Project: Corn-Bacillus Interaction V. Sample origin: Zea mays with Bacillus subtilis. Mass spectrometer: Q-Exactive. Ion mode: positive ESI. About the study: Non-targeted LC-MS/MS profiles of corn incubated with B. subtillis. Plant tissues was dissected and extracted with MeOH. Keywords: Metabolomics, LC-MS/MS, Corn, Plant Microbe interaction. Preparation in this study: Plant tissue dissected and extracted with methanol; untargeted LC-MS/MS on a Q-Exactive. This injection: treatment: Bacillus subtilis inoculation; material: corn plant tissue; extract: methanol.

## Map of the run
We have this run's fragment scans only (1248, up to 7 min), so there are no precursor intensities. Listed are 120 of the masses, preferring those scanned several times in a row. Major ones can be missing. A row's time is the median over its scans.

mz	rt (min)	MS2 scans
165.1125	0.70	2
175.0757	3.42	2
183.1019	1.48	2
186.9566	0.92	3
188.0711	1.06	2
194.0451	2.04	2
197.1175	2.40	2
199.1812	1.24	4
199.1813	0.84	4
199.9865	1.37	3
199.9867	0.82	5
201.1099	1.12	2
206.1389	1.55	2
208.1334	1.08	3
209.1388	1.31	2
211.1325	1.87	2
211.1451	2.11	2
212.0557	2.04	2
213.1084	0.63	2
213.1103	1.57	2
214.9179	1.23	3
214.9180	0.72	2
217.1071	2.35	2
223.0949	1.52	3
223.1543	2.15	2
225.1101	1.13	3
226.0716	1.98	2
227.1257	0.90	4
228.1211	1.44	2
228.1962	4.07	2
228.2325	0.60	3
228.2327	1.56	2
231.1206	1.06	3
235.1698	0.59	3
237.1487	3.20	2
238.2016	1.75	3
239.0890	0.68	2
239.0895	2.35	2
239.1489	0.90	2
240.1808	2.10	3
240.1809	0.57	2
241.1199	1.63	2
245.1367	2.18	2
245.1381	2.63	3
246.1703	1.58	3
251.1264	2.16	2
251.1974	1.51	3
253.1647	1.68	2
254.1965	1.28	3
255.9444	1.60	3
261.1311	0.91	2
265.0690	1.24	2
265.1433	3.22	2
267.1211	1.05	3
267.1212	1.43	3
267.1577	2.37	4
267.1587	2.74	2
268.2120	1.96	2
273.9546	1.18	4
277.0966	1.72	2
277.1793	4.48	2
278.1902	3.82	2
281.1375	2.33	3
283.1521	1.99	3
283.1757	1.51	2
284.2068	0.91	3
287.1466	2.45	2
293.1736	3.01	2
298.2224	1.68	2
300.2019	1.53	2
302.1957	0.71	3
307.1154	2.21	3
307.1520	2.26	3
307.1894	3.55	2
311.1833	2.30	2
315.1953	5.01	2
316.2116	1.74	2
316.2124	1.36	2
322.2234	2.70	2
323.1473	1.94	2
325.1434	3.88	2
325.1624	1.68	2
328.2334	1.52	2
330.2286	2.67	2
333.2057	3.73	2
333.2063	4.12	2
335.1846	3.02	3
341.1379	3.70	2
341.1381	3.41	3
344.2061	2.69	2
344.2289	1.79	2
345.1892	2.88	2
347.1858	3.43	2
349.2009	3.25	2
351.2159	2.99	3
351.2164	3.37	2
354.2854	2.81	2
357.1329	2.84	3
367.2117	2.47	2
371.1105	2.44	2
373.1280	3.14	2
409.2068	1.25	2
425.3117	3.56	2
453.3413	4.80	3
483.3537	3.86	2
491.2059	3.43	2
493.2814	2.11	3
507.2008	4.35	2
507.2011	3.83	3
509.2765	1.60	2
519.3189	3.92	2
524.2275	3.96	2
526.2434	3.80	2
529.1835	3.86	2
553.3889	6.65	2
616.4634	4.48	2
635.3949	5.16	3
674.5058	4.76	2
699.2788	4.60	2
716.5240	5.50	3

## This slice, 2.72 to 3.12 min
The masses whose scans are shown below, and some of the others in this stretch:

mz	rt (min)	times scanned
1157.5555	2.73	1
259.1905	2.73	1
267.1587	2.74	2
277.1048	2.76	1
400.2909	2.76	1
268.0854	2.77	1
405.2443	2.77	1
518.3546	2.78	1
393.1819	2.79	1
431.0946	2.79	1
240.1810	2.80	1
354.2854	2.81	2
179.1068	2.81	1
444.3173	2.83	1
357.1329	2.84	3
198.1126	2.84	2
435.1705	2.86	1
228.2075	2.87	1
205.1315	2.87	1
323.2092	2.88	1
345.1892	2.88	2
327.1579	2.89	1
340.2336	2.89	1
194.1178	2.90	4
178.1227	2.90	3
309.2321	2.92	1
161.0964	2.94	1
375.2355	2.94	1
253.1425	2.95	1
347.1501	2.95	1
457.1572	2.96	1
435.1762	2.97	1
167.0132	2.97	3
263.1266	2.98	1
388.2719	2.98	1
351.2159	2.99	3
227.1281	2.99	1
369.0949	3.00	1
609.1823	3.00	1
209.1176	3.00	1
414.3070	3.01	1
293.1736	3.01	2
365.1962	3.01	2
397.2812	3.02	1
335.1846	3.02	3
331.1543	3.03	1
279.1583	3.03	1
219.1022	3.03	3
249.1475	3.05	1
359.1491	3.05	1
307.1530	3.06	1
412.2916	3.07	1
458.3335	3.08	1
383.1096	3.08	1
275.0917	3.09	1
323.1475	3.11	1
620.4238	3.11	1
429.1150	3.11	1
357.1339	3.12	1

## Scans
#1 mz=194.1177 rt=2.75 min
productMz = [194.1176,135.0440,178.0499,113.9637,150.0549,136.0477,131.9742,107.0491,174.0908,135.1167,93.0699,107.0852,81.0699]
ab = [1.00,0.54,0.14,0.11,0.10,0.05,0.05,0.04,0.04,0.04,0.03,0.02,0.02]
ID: C11H16NO2+; most likely C11H15NO2 as [M+H]+. No structure assigned.
Annotated peaks: 81.0699: C6H9+; 93.0699: C7H9+; 107.0491: C7H7O+; 107.0852: C8H11+; 135.0440: C8H7O2+; 135.1167: C10H15+; 150.0549: C8H8NO2+; 194.1176: C11H16NO2+ (precursor)

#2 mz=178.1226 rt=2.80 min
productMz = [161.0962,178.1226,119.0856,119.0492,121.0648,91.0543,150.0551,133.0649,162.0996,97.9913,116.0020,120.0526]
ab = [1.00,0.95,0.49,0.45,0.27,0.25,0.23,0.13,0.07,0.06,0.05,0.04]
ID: Composition C11H16NO+; not identified further.
Annotated peaks: 91.0543: C7H7+; 119.0492: C8H7O+; 119.0856: C9H11+; 121.0648: C8H9O+; 133.0649: C9H9O+; 161.0962: C11H13O+; 178.1226: C11H16NO+ (precursor)

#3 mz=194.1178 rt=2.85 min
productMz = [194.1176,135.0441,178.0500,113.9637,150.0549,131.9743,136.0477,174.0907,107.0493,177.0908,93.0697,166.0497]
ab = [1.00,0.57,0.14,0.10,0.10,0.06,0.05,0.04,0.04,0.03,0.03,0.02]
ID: C11H16NO2+; most likely C11H15NO2 as [M+H]+. No structure assigned.
Annotated peaks: 93.0697: C7H9+; 107.0493: C7H7O+; 135.0441: C8H7O2+; 150.0549: C8H8NO2+; 177.0908: C11H13O2+; 194.1176: C11H16NO2+ (precursor)

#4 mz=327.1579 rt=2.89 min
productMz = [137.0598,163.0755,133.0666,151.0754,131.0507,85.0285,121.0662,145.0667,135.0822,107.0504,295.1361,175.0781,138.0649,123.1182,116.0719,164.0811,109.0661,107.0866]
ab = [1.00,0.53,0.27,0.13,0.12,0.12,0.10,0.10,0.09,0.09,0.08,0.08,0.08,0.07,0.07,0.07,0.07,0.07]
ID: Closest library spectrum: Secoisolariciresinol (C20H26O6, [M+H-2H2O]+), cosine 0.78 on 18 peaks; too weak to name it. Fragments with one fitting formula: 85.0285 C4H5O2+.

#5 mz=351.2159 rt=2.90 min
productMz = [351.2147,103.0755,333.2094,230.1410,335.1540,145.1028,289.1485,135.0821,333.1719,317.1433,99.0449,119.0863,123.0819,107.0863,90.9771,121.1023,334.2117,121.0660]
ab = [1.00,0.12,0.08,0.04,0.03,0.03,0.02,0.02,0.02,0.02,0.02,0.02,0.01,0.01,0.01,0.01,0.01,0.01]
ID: Tentative composition C20H31O5+. This scan alone may not settle the call.

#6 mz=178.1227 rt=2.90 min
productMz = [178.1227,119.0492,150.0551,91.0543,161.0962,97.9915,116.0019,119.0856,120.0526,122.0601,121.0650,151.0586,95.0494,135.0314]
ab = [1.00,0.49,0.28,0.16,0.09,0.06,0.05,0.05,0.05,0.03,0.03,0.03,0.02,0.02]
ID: Composition C11H16NO+; not identified further.
Annotated peaks: 91.0543: C7H7+; 95.0494: C6H7O+; 119.0492: C8H7O+; 119.0856: C9H11+; 121.0650: C8H9O+; 122.0601: C7H8NO+; 161.0962: C11H13O+; 178.1227: C11H16NO+ (precursor)

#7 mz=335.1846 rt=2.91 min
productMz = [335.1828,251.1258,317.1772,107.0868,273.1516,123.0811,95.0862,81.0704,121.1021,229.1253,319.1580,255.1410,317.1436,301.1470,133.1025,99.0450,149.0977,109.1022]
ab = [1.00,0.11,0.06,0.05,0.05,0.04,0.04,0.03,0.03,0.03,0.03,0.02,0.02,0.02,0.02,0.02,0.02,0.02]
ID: Fragments with one fitting formula: 123.0811 C8H11O+, 121.1021 C9H13+, 99.0450 C5H7O2+, 95.0862 C7H11+, 81.0704 C6H9+.

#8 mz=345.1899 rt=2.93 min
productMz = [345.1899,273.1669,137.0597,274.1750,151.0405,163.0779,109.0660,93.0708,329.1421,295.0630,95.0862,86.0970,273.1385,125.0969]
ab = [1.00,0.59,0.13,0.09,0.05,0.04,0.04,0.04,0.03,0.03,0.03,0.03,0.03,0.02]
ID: C15H30NaO7+; most likely C15H30O7 as [M+Na]+. No structure assigned. This scan alone may not settle the call.
Ranked candidates for C15H30O7 [M+Na]+: CCCCOCCOCCOCCOCCOCCC(=O)O 0.39; other 0.61
Annotated peaks: 93.0708: C7H9+; 95.0862: C7H11+; 125.0969: C8H13O+; 137.0597: C8H9O2+; 273.1669: C12H26NaO5+; 345.1899: C15H30NaO7+ (precursor)

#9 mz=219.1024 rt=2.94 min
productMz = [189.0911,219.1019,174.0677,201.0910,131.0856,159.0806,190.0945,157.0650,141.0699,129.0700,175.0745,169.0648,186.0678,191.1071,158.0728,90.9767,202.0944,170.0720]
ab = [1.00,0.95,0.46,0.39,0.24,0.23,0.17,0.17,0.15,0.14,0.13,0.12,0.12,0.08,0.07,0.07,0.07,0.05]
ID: Composition C13H15O3+; not identified further.
Annotated peaks: 129.0700: C10H9+; 131.0856: C10H11+; 141.0699: C11H9+; 157.0650: C11H9O+; 159.0806: C11H11O+; 169.0648: C12H9O+; 174.0677: C11H10O2+•; 175.0745: C11H11O2+; 186.0678: C12H10O2+•; 189.0911: C12H13O2+; 191.1071: C12H15O2+; 201.0910: C13H13O2+; 219.1019: C13H15O3+ (precursor)

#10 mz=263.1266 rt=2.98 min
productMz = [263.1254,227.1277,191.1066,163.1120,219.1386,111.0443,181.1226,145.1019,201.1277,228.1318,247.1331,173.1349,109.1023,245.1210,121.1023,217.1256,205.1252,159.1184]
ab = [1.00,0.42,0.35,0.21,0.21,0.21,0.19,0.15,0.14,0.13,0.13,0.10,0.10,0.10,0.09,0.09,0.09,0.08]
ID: Fragments with one fitting formula: 163.1120 C11H15O+, 145.1019 C11H13+, 111.0443 C6H7O2+.

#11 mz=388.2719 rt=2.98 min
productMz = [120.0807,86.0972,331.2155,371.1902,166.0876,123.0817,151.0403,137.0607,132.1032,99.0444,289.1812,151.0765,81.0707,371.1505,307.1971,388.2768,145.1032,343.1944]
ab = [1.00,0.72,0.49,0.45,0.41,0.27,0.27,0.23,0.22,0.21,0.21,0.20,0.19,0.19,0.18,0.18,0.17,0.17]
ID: Fragments with one fitting formula: 137.0607 C8H9O2+, 120.0807 C8H10N+, 99.0444 C5H7O2+, 86.0972 C5H12N+, 81.0707 C6H9+. Often a marker: 120.0807 (phenylalanine immonium), 86.0972 (leucine or isoleucine immonium); isomers are possible.

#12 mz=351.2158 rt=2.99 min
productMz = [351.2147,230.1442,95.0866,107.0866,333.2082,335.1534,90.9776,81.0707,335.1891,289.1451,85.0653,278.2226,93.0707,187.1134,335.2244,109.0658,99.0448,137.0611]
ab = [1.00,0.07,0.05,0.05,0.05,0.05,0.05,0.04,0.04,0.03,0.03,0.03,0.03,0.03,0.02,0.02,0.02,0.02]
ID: Fragments with one fitting formula: 109.0658 C7H9O+, 99.0448 C5H7O2+, 93.0707 C7H9+, 85.0653 C5H9O+, 81.0707 C6H9+.

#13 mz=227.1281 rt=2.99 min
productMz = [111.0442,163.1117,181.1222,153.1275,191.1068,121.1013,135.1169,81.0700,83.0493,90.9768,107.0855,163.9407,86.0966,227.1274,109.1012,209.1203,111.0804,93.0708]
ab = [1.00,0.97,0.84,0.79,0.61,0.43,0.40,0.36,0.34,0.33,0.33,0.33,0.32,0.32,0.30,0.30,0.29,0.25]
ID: Mass differences fit 2 H2O to 191.1068, CH2O2 to 181.1222, CH2O2 + H2O to 163.1117, C2H2O3 to 153.1275. Fragments with one fitting formula: 135.1169 C10H15+, 121.1013 C9H13+, 109.1012 C8H13+, 107.0855 C8H11+, 93.0708 C7H9+, 86.0966 C5H12N+, 83.0493 C5H7O+, 81.0700 C6H9+. Often a marker: 86.0966 (leucine or isoleucine immonium); isomers are possible.

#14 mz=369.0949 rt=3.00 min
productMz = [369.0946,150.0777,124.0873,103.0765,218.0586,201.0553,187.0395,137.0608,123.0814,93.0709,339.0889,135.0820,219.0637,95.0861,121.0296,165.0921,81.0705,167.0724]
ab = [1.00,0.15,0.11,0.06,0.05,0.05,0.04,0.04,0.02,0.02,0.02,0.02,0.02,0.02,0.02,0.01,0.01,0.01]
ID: Composition C18H18NaO7+; not identified further. This ion alone may not settle the call.

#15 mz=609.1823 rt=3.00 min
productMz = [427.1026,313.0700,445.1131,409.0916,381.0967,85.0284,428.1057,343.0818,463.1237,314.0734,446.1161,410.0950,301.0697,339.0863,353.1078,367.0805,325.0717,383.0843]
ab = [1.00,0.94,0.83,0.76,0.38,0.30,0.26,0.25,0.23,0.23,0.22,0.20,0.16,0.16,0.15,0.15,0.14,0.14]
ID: [M+H]+ of C28H32O15; a weak lead is COc1cc2oc(-c3ccc(O)c(O)c3)cc(=O)c2c(O)c1C1OC(CO)C(O)C(O)C1OC1OC(C)C(O)C(O)C1O or something close to it. Class: Flavonoids.
Annotated peaks: 85.0284: C4H5O2+; 301.0697: C16H13O6+; 313.0700: C17H13O6+; 325.0717: C18H13O6+; 339.0863: C19H15O6+; 343.0818: C18H15O7+; 353.1078: C13H21O11+; 367.0805: C20H15O7+; 381.0967: C21H17O7+; 383.0843: C13H19O13+; 427.1026: C22H19O9+; 445.1131: C22H21O10+; 463.1237: C22H23O11+

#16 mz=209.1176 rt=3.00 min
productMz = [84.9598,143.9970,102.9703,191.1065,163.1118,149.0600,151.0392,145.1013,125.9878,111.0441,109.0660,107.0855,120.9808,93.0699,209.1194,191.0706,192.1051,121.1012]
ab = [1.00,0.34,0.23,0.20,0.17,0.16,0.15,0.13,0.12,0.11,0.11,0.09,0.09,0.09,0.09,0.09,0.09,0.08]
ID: Composition C12H17O3+; not identified further. This scan alone may not settle the call. Much of the strong signal is not assigned to this ion.

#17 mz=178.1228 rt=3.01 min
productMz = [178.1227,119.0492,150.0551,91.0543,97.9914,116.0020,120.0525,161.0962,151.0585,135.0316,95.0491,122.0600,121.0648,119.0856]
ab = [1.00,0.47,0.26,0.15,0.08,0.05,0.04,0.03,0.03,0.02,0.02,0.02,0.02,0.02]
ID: Composition C11H16NO+; not identified further.
Annotated peaks: 91.0543: C7H7+; 95.0491: C6H7O+; 119.0492: C8H7O+; 119.0856: C9H11+; 121.0648: C8H9O+; 122.0600: C7H8NO+; 161.0962: C11H13O+; 178.1227: C11H16NO+ (precursor)

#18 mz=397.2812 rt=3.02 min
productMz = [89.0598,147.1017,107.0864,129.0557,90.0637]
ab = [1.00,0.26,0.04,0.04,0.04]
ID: Tentative composition C19H41O8+. This ion alone may not settle the call.
Annotated peaks: 89.0598: C4H9O2+; 107.0864: C8H11+; 147.1017: C7H15O3+

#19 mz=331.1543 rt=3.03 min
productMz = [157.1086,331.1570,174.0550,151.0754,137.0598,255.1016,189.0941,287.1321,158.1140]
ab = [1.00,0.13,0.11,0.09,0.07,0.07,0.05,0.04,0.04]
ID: Composition C19H23O5+; not identified further. This scan alone may not settle the call. Much of the strong signal is not assigned to this ion.

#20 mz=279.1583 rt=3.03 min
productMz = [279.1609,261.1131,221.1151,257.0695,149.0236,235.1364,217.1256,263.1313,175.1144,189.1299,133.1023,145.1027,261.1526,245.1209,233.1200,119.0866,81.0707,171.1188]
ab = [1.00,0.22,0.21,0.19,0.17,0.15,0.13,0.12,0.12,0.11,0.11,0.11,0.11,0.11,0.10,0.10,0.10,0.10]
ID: Composition C16H23O4+; not identified further. This scan alone may not settle the call.

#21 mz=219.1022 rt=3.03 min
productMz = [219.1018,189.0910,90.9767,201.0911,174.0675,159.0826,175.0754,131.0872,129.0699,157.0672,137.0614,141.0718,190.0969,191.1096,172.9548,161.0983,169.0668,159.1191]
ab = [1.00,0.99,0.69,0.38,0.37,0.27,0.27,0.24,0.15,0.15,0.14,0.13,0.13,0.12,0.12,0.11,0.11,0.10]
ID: Composition C13H15O3+; not identified further.

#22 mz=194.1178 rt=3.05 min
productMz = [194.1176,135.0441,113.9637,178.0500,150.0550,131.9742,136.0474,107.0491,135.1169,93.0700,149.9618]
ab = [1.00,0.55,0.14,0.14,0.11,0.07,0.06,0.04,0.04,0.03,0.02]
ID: C11H16NO2+; most likely C11H15NO2 as [M+H]+. No structure assigned.
Annotated peaks: 93.0700: C7H9+; 107.0491: C7H7O+; 135.0441: C8H7O2+; 135.1169: C10H15+; 150.0550: C8H8NO2+; 194.1176: C11H16NO2+ (precursor)

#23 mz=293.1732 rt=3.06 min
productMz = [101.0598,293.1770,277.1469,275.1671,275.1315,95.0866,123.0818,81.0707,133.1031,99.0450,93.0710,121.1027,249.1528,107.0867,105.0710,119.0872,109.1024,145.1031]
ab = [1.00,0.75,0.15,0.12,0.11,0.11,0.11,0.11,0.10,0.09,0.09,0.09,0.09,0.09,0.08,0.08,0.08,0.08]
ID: Fragments with one fitting formula: 99.0450 C5H7O2+, 81.0707 C6H9+.

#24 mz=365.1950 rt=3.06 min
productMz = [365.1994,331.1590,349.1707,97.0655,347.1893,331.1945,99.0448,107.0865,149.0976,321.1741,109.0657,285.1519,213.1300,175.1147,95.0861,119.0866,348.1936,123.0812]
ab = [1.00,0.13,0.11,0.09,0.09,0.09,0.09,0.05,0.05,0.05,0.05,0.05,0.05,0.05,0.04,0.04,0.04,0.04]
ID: Fragments with one fitting formula: 123.0812 C8H11O+, 109.0657 C7H9O+, 99.0448 C5H7O2+, 97.0655 C6H9O+, 95.0861 C7H11+.

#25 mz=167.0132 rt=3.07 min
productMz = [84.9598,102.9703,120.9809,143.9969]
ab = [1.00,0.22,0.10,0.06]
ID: Likely inorganic or metal-containing ion.

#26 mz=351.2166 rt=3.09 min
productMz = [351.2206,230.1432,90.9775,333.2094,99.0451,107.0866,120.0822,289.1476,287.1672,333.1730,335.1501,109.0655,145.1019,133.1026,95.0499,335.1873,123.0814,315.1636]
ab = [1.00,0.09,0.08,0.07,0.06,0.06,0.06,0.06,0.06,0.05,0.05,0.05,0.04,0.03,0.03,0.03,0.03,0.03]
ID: Fragments with one fitting formula: 145.1019 C11H13+, 123.0814 C8H11O+, 109.0655 C7H9O+, 99.0451 C5H7O2+, 95.0499 C6H7O+.

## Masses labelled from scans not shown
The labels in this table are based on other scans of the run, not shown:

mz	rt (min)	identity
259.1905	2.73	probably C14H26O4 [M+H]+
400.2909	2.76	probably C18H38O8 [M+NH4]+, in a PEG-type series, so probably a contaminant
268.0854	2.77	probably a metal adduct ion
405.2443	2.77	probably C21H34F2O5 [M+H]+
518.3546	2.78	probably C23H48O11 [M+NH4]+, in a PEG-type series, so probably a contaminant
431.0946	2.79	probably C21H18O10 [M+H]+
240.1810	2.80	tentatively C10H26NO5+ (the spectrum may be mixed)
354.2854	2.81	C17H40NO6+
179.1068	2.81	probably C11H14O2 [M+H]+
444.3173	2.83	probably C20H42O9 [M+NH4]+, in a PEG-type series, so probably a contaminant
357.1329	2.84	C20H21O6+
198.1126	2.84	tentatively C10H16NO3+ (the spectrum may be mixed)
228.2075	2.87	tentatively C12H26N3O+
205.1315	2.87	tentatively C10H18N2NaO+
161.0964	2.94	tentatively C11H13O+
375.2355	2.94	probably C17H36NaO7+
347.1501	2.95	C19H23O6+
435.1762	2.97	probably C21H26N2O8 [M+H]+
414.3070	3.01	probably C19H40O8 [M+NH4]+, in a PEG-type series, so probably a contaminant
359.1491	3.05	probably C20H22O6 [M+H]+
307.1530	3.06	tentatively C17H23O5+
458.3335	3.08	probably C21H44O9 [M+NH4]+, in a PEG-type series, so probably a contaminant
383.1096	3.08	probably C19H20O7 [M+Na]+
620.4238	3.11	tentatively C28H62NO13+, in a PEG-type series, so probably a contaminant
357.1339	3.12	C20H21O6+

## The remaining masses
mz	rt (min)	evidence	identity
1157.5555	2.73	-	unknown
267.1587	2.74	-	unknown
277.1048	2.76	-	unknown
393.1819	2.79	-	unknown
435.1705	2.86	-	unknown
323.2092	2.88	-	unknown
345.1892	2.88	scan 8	probably C15H30O7 [M+Na]+
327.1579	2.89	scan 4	unknown
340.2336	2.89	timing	probably [M+NH4]+ of the molecule that gives 345.1892 (C15H30O7)
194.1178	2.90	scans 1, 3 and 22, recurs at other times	probably C11H15NO2 [M+H]+ (perhaps background, or a peak's tail)
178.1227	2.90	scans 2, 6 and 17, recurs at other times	C11H16NO+ (perhaps background, or a peak's tail)
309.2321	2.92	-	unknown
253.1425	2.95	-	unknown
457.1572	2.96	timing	probably [M+Na]+ of the molecule that gives 435.1762 (C21H26N2O8)
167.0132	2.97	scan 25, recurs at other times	probably an inorganic or metal-containing ion (perhaps background, or a peak's tail)
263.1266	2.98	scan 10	unknown
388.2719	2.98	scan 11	unknown
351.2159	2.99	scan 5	tentatively C20H31O5+
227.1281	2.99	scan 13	unknown
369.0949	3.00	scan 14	probably C18H18NaO7+
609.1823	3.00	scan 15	tentatively COc1cc2oc(-c3ccc(O)c(O)c3)cc(=O)c2c(O)c1C1OC(CO)C(O)C(O)C1OC1OC(C)C(O)C(O)C1O or an isomer, C28H32O15 [M+H]+
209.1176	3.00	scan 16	probably C12H17O3+ (the spectrum may be mixed)
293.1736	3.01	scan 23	unknown
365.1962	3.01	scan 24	unknown
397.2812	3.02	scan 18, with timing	probably [M+H]+ of the molecule that gives 414.3070 (C19H40O8), in a PEG-type series, so probably a contaminant
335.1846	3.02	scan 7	unknown
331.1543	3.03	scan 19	probably C19H23O5+ (the spectrum may be mixed)
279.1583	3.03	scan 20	probably C16H23O4+
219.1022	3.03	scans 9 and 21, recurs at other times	C13H15O3+ (perhaps background, or a peak's tail)
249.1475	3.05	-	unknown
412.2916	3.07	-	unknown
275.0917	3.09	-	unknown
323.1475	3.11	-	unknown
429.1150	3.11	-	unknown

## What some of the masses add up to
- At 2.88 min, 2 masses probably come from one molecule, C15H30O7: 345.1892 [M+Na]+ and 340.2336 [M+NH4]+.
- At 2.97 min, 2 masses probably come from one molecule, C21H26N2O8: 435.1762 [M+H]+ and 457.1572 [M+Na]+.
- At 3.01 min, 2 masses probably come from one molecule, C19H40O8, in a PEG-type series, so probably a contaminant: 414.3070 [M+NH4]+ and 397.2812 [M+H]+.